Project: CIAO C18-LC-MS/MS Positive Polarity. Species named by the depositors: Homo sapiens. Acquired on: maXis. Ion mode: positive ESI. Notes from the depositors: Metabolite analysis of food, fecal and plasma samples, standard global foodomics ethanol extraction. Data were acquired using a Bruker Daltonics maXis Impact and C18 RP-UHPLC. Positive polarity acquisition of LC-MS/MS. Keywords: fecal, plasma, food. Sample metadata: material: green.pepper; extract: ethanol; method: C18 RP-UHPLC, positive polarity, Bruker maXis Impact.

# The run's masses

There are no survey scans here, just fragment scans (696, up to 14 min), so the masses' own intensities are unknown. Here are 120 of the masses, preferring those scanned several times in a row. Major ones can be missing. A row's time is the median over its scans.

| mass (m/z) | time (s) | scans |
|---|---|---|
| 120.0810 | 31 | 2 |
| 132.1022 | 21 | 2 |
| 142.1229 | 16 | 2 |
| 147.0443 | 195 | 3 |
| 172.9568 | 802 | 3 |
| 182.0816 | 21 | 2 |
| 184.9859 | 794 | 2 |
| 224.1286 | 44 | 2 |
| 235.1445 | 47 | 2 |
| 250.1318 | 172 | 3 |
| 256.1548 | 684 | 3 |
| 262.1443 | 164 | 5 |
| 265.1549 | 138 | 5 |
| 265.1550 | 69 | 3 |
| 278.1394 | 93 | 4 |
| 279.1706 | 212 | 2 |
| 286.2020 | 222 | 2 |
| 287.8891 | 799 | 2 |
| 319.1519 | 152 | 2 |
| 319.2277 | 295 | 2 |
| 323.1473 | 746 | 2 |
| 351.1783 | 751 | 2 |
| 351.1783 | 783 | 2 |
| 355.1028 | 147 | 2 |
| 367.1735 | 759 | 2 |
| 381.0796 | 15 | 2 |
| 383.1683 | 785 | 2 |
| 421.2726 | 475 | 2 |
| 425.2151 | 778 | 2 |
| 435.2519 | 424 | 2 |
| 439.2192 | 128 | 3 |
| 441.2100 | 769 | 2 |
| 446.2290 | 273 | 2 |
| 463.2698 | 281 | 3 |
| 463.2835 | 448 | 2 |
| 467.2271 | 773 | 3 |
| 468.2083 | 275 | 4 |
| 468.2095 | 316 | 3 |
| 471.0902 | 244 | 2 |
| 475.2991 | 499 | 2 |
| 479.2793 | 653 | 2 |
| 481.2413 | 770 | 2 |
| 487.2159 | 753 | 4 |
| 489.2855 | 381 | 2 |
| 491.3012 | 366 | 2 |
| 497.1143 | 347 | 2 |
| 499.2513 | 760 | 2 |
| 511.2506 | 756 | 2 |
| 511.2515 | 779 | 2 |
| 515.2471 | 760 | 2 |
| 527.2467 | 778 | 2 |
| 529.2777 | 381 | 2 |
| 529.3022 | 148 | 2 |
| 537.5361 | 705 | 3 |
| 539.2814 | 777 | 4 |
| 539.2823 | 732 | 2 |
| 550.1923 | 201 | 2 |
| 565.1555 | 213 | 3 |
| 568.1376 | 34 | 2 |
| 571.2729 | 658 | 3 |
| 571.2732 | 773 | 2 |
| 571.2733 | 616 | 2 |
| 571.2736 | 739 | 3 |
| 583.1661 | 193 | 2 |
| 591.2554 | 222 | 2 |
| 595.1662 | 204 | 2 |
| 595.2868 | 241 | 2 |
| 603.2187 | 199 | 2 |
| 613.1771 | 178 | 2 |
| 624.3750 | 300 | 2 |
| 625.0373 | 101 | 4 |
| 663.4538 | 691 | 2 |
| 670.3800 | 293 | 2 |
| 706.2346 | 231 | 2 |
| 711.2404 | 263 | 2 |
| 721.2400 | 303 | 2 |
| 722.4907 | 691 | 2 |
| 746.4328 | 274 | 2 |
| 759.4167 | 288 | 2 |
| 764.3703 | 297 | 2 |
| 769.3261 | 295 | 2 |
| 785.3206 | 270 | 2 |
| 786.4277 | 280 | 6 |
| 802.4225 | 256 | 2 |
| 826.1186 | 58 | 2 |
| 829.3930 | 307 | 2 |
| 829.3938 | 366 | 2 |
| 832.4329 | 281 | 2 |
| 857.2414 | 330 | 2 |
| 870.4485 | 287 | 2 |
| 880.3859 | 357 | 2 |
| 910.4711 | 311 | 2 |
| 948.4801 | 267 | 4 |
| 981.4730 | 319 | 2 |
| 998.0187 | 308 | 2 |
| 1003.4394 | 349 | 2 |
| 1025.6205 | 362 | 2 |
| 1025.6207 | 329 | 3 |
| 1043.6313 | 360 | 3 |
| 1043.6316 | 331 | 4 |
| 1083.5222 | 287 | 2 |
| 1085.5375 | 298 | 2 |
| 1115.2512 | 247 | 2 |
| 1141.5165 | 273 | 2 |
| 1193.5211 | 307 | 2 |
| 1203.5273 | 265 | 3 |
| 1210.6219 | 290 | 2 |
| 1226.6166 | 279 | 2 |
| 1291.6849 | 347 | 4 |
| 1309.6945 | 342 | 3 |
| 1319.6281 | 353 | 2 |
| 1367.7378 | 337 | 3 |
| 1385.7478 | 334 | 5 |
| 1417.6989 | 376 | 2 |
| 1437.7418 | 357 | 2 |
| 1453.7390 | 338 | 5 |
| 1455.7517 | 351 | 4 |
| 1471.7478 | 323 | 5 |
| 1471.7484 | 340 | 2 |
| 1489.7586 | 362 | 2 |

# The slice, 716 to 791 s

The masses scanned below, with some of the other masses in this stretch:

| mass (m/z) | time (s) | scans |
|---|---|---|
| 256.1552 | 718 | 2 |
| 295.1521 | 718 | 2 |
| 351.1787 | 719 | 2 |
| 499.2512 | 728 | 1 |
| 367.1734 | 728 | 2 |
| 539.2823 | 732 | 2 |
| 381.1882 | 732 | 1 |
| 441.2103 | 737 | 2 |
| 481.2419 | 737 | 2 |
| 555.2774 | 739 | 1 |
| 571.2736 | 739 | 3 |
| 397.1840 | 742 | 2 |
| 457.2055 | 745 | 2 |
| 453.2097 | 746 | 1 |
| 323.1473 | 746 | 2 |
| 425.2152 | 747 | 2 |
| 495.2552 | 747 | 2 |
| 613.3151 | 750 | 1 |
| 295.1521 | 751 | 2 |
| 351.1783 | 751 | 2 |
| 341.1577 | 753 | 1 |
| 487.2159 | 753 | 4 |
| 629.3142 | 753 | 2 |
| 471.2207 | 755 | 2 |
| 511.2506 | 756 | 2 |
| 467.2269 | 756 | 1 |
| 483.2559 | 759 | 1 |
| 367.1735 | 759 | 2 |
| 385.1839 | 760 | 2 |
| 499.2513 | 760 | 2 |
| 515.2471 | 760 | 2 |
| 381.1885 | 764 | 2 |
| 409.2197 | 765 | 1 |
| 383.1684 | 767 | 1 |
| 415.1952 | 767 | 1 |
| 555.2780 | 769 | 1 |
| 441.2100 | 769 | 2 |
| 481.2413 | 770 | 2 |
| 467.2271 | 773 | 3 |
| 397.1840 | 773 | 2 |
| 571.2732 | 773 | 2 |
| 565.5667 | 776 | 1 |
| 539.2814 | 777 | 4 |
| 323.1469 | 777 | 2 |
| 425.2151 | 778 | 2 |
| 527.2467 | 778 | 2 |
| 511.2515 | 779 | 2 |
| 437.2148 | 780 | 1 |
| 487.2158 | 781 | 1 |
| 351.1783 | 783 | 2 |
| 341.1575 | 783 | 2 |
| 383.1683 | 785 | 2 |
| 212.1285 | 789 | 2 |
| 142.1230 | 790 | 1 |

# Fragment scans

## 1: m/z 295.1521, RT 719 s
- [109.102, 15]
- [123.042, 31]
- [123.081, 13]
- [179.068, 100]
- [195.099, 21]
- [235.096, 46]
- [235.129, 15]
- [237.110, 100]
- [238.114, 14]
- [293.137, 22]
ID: Best ion formula, uncertain: C14H24NaO5+. A better scan would help confirm this. Confidence 0.78.
Assigned peaks:
  109.102 = C8H13+
  123.042 = C5H8NaO2+
  123.081 = C8H11O+
  179.068 = C8H12NaO3+
  195.099 = C9H16NaO3+
  235.096 = C11H16NaO4+
  237.110 = C11H18NaO4+
Structure candidates for C14H24O5 [M+Na]+, most likely first:
  1,2-bis[(4S)-2,2-dimethyl-1,3-dioxolan-4-yl]but-3-en-2-ol, C=CC(O)(CC1COC(C)(C)O1)C1COC(C)(C)O1, p=0.12
  none of these, p=0.88

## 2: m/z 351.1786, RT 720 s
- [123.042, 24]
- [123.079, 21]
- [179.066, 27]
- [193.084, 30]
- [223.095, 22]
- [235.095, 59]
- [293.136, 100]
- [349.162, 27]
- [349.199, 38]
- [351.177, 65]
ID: Likely formula C17H28O6 ([M+Na]+, ion C17H28NaO6+). Confidence 0.80.
Assigned peaks:
  123.042 = C5H8NaO2+
  123.079 = C6H12NaO+
  193.084 = C9H14NaO3+
  223.095 = C10H16NaO4+
  235.095 = C11H16NaO4+
  293.136 = C14H22NaO5+
  351.177 = precursor

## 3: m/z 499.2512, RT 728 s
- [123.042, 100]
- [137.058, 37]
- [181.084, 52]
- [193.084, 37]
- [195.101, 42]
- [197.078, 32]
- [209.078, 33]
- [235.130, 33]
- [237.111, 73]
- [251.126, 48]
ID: Not annotated.

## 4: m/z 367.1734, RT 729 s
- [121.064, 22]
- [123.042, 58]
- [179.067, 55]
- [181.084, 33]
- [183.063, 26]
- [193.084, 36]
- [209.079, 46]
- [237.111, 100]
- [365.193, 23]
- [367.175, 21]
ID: Likely formula C17H28O7 ([M+Na]+, ion C17H28NaO7+). A better scan would help confirm this. Confidence 0.73.
Assigned peaks:
  121.064 = C8H9O+
  123.042 = C5H8NaO2+
  179.067 = C8H12NaO3+
  181.084 = C8H14NaO3+
  183.063 = C7H12NaO4+
  193.084 = C9H14NaO3+
  209.079 = C9H14NaO4+
  237.111 = C11H18NaO4+
  367.175 = precursor

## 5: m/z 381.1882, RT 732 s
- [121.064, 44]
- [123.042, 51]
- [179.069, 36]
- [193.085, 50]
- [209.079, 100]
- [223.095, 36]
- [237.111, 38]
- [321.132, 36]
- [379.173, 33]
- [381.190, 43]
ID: Likely formula C18H30O7 ([M+Na]+, ion C18H30NaO7+). A better scan would help confirm this. Confidence 0.86.
Assigned peaks:
  123.042 = C5H8NaO2+
  179.069 = C8H12NaO3+
  193.085 = C9H14NaO3+
  209.079 = C9H14NaO4+
  223.095 = C10H16NaO4+
  321.132 = C15H22NaO6+
  381.190 = precursor

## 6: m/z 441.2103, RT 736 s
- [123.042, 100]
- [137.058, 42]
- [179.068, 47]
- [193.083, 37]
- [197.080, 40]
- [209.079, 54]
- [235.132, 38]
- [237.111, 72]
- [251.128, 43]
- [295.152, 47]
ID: Likely formula C20H34O9 ([M+Na]+, ion C20H34NaO9+). A better scan would help confirm this. Confidence 0.81.
Assigned peaks:
  123.042 = C5H8NaO2+
  137.058 = C6H10NaO2+
  179.068 = C8H12NaO3+
  193.083 = C9H14NaO3+
  197.080 = C8H14NaO4+
  209.079 = C9H14NaO4+
  237.111 = C11H18NaO4+
  251.128 = C14H19O4+
  295.152 = C14H24NaO5+

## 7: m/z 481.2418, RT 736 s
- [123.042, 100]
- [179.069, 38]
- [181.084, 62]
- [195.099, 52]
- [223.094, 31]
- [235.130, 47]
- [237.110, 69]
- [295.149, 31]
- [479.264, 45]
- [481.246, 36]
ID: Best ion formula, uncertain: C23H38NaO9+. A better scan would help confirm this. Confidence 0.71.
Assigned peaks:
  123.042 = C5H8NaO2+
  179.069 = C8H12NaO3+
  181.084 = C8H14NaO3+
  223.094 = C10H16NaO4+
  237.110 = C11H18NaO4+
  481.246 = precursor

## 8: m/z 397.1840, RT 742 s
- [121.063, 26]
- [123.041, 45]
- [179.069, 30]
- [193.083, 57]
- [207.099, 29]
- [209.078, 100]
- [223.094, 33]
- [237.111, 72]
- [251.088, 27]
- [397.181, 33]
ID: Likely formula C18H30O8 ([M+Na]+, ion C18H30NaO8+). Confidence 0.86.
Assigned peaks:
  121.063 = C6H10NaO+
  179.069 = C8H12NaO3+
  193.083 = C9H14NaO3+
  209.078 = C9H14NaO4+
  223.094 = C10H16NaO4+
  237.111 = C11H18NaO4+
  397.181 = precursor

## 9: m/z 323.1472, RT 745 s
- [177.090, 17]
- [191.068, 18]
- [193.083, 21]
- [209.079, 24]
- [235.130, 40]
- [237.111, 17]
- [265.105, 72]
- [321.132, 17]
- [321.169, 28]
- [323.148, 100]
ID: Likely formula C15H24O6 ([M+Na]+, ion C15H24NaO6+). A better scan would help confirm this. Confidence 0.83.
Assigned peaks:
  177.090 = C9H14NaO2+
  191.068 = C9H12NaO3+
  193.083 = C9H14NaO3+
  209.079 = C9H14NaO4+
  265.105 = C12H18NaO5+
  323.148 = precursor

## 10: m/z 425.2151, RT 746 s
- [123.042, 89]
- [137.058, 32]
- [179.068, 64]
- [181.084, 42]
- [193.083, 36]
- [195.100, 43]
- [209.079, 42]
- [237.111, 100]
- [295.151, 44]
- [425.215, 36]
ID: Likely formula C20H34O8 ([M+Na]+, ion C20H34NaO8+). Confidence 0.89.
Assigned peaks:
  123.042 = C5H8NaO2+
  137.058 = C6H10NaO2+
  179.068 = C8H12NaO3+
  181.084 = C8H14NaO3+
  193.083 = C9H14NaO3+
  195.100 = C9H16NaO3+
  209.079 = C9H14NaO4+
  237.111 = C11H18NaO4+
  425.215 = precursor

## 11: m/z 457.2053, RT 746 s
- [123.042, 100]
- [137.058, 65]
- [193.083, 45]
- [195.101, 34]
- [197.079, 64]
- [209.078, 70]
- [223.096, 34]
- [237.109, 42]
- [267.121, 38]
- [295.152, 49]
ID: Likely formula C20H34O10 ([M+Na]+, ion C20H34NaO10+). A better scan would help confirm this. Confidence 0.80.
Assigned peaks:
  123.042 = C5H8NaO2+
  137.058 = C6H10NaO2+
  193.083 = C9H14NaO3+
  197.079 = C8H14NaO4+
  209.078 = C9H14NaO4+
  267.121 = C12H20NaO5+
  295.152 = C14H24NaO5+

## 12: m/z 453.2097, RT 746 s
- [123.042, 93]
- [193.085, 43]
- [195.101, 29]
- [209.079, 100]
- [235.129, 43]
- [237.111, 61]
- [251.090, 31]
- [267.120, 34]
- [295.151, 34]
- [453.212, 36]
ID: Likely formula C21H34O9 ([M+Na]+, ion C21H34NaO9+). A better scan would help confirm this. Confidence 0.72.
Assigned peaks:
  123.042 = C5H8NaO2+
  193.085 = C11H13O3+
  209.079 = C9H14NaO4+
  237.111 = C11H18NaO4+
  251.090 = C11H16NaO5+
  295.151 = C14H24NaO5+
  453.212 = precursor

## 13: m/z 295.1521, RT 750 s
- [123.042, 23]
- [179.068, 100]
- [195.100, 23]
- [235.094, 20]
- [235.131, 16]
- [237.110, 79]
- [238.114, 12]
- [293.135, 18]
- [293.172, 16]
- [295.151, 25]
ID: Best ion formula, uncertain: C14H24NaO5+. Confidence 0.80.
Assigned peaks:
  123.042 = C5H8NaO2+
  179.068 = C8H12NaO3+
  195.100 = C9H16NaO3+
  235.094 = C11H16NaO4+
  235.131 = C12H20NaO3+
  237.110 = C11H18NaO4+
  295.151 = precursor
Structure candidates for C14H24O5 [M+Na]+, most likely first:
  1,2-bis[(4S)-2,2-dimethyl-1,3-dioxolan-4-yl]but-3-en-2-ol, C=CC(O)(CC1COC(C)(C)O1)C1COC(C)(C)O1, p=0.16
  none of these, p=0.84

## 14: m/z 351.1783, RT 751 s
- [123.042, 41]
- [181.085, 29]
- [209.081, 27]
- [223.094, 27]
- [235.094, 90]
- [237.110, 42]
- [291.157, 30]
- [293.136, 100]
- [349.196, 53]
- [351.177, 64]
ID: Likely formula C17H28O6 ([M+Na]+, ion C17H28NaO6+). Confidence 0.82.
Assigned peaks:
  123.042 = C5H8NaO2+
  181.085 = C8H14NaO3+
  209.081 = C11H13O4+
  223.094 = C10H16NaO4+
  235.094 = C11H16NaO4+
  237.110 = C11H18NaO4+
  291.157 = C15H24NaO4+
  293.136 = C14H22NaO5+
  351.177 = precursor

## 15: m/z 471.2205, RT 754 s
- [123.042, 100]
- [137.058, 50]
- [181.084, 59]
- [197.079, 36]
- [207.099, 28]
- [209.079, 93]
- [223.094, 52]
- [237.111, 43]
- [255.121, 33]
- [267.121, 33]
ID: Best ion formula, uncertain: C21H36NaO10+. This ion alone may not settle the call. Confidence 0.59.
Assigned peaks:
  123.042 = C5H8NaO2+
  137.058 = C6H10NaO2+
  181.084 = C8H14NaO3+
  197.079 = C8H14NaO4+
  207.099 = C10H16NaO3+
  209.079 = C9H14NaO4+
  223.094 = C10H16NaO4+
  237.111 = C11H18NaO4+
  255.121 = C11H20NaO5+
  267.121 = C12H20NaO5+

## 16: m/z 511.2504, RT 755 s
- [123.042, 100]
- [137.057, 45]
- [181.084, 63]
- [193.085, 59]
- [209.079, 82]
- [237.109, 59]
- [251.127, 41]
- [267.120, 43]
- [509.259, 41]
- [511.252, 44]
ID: Best ion formula, uncertain: C22H35N6O8+. This spectrum alone may not be enough to confirm it. Confidence 0.71.
Assigned peaks:
  181.084 = C6H9N6O+
  209.079 = C7H9N6O2+
  237.109 = C8H17N2O6+
  251.127 = C12H17N3O3+•
  511.252 = precursor
Structure candidates for C22H34N6O8 [M+H]+, most likely first:
  CC(NC(=O)C1CCCN1C(=O)CNC(=O)C1CC(O)CN1C(=O)C1CCCN1C(=O)CN)C(=O)O, p=0.45
  none of these, p=0.55

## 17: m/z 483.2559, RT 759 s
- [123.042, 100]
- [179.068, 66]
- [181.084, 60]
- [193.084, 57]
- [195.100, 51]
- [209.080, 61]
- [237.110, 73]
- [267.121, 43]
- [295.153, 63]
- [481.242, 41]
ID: No confident match or formula.

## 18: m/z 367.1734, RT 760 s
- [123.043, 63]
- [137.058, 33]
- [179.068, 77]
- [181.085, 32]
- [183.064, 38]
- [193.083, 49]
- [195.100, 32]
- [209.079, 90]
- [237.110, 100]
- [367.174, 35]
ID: Best ion formula, uncertain: C17H28NaO7+. This spectrum alone may not be enough to confirm it. Confidence 0.67.
Assigned peaks:
  123.043 = C5H8NaO2+
  137.058 = C6H10NaO2+
  179.068 = C8H12NaO3+
  181.085 = C8H14NaO3+
  183.064 = C7H12NaO4+
  193.083 = C9H14NaO3+
  195.100 = C9H16NaO3+
  209.079 = C9H14NaO4+
  237.110 = C11H18NaO4+
  367.174 = precursor

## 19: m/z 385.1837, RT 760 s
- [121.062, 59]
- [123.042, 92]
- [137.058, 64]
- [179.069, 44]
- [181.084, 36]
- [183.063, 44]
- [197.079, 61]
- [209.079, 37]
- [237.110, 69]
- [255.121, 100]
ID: Best ion formula, uncertain: C17H30NaO8+. Confidence 0.60.
Assigned peaks:
  121.062 = C6H10NaO+
  123.042 = C5H8NaO2+
  137.058 = C6H10NaO2+
  179.069 = C8H12NaO3+
  181.084 = C8H14NaO3+
  183.063 = C7H12NaO4+
  197.079 = C8H14NaO4+
  209.079 = C9H14NaO4+
  237.110 = C11H18NaO4+
  255.121 = C11H20NaO5+

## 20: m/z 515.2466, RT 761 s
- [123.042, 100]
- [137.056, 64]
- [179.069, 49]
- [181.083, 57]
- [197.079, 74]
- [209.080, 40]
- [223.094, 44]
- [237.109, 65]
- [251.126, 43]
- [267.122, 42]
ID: Best ion formula, uncertain: C21H35N6O9+. This spectrum alone may not be enough to confirm it. Confidence 0.77.
Assigned peaks:
  197.079 = C6H9N6O2+
  209.080 = C9H11N3O3+•
  223.094 = C8H11N6O2+
  251.126 = C10H15N6O2+
  267.122 = C12H17N3O4+•

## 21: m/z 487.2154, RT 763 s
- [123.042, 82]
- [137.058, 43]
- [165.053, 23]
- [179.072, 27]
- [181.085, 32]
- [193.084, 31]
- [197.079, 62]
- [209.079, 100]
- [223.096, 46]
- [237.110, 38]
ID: No annotation.

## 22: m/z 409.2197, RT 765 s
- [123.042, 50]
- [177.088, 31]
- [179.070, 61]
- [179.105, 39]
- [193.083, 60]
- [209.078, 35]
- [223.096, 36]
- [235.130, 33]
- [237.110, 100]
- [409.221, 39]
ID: Best ion formula, uncertain: C20H34NaO7+. This spectrum alone may not be enough to confirm it. Confidence 0.58.
Assigned peaks:
  123.042 = C5H8NaO2+
  177.088 = C9H14NaO2+
  179.070 = C10H11O3+
  179.105 = C9H16NaO2+
  193.083 = C9H14NaO3+
  235.130 = C12H20NaO3+
  237.110 = C11H18NaO4+
  409.221 = precursor

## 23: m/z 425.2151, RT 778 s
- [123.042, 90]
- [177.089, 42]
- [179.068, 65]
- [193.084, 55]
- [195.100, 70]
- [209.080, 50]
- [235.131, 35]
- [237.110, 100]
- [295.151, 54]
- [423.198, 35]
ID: Likely formula C20H34O8 ([M+Na]+, ion C20H34NaO8+). Confidence 0.91.
Assigned peaks:
  123.042 = C5H8NaO2+
  177.089 = C9H14NaO2+
  179.068 = C8H12NaO3+
  193.084 = C9H14NaO3+
  195.100 = C9H16NaO3+
  209.080 = C9H14NaO4+
  235.131 = C12H20NaO3+
  237.110 = C11H18NaO4+
  295.151 = C14H24NaO5+

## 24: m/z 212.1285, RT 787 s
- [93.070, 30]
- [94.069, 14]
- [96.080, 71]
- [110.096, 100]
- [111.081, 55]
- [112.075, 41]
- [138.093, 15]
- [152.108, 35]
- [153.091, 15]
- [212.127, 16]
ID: Composition C11H18NO3+; not identified further. Confidence 0.99.
Assigned peaks:
  93.070 = C7H9+
  96.080 = C6H10N+
  110.096 = C7H12N+
  111.081 = C7H11O+
  112.075 = C6H10NO+
  152.108 = C9H14NO+
  153.091 = C9H13O2+
  212.127 = precursor

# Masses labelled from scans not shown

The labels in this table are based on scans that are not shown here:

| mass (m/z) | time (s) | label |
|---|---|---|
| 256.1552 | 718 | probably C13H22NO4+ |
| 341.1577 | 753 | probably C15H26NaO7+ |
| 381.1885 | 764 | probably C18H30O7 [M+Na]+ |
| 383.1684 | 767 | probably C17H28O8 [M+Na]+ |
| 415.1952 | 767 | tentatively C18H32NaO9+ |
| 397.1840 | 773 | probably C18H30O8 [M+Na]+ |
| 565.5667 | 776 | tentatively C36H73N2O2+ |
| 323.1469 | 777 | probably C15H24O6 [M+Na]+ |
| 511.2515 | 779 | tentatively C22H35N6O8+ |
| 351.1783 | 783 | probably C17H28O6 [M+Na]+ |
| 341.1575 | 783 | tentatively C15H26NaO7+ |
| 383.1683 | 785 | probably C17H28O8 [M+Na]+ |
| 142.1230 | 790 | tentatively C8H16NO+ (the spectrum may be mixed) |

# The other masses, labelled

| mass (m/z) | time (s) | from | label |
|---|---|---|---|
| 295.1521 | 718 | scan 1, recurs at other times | tentatively C14H24NaO5+ (perhaps background, or a peak's tail) |
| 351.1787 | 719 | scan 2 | probably C17H28O6 [M+Na]+ |
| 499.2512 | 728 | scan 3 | not assigned |
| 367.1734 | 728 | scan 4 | probably C17H28O7 [M+Na]+ |
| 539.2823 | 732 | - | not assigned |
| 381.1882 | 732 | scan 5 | probably C18H30O7 [M+Na]+ |
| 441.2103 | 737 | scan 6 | probably C20H34O9 [M+Na]+ |
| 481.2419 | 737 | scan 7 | tentatively C23H38NaO9+ |
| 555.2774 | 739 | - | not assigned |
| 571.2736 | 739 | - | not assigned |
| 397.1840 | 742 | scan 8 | probably C18H30O8 [M+Na]+ |
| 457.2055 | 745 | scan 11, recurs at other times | probably C20H34O10 [M+Na]+ (perhaps background, or a peak's tail) |
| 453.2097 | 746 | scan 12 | probably C21H34O9 [M+Na]+ |
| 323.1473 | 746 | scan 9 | probably C15H24O6 [M+Na]+ |
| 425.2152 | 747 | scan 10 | probably C20H34O8 [M+Na]+ |
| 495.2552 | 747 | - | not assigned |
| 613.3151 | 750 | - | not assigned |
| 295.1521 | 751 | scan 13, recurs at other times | tentatively C14H24NaO5+ (perhaps background, or a peak's tail) |
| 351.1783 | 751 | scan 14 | probably C17H28O6 [M+Na]+ |
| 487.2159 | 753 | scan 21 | not assigned |
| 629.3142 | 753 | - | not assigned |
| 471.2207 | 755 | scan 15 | tentatively C21H36NaO10+ |
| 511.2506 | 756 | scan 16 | tentatively C22H35N6O8+ |
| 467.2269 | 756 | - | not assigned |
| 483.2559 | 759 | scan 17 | not assigned |
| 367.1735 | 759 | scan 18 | tentatively C17H28NaO7+ |
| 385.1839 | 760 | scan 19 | tentatively C17H30NaO8+ |
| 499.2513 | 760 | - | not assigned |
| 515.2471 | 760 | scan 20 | tentatively C21H35N6O9+ |
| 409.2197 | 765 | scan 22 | tentatively C20H34NaO7+ |
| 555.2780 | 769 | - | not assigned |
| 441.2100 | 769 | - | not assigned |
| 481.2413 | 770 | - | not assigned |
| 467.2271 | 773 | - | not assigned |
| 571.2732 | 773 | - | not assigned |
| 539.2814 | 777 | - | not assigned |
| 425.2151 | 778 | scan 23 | probably C20H34O8 [M+Na]+ |
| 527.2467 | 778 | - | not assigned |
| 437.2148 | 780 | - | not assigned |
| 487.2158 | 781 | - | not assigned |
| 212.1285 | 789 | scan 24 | C11H18NO3+ |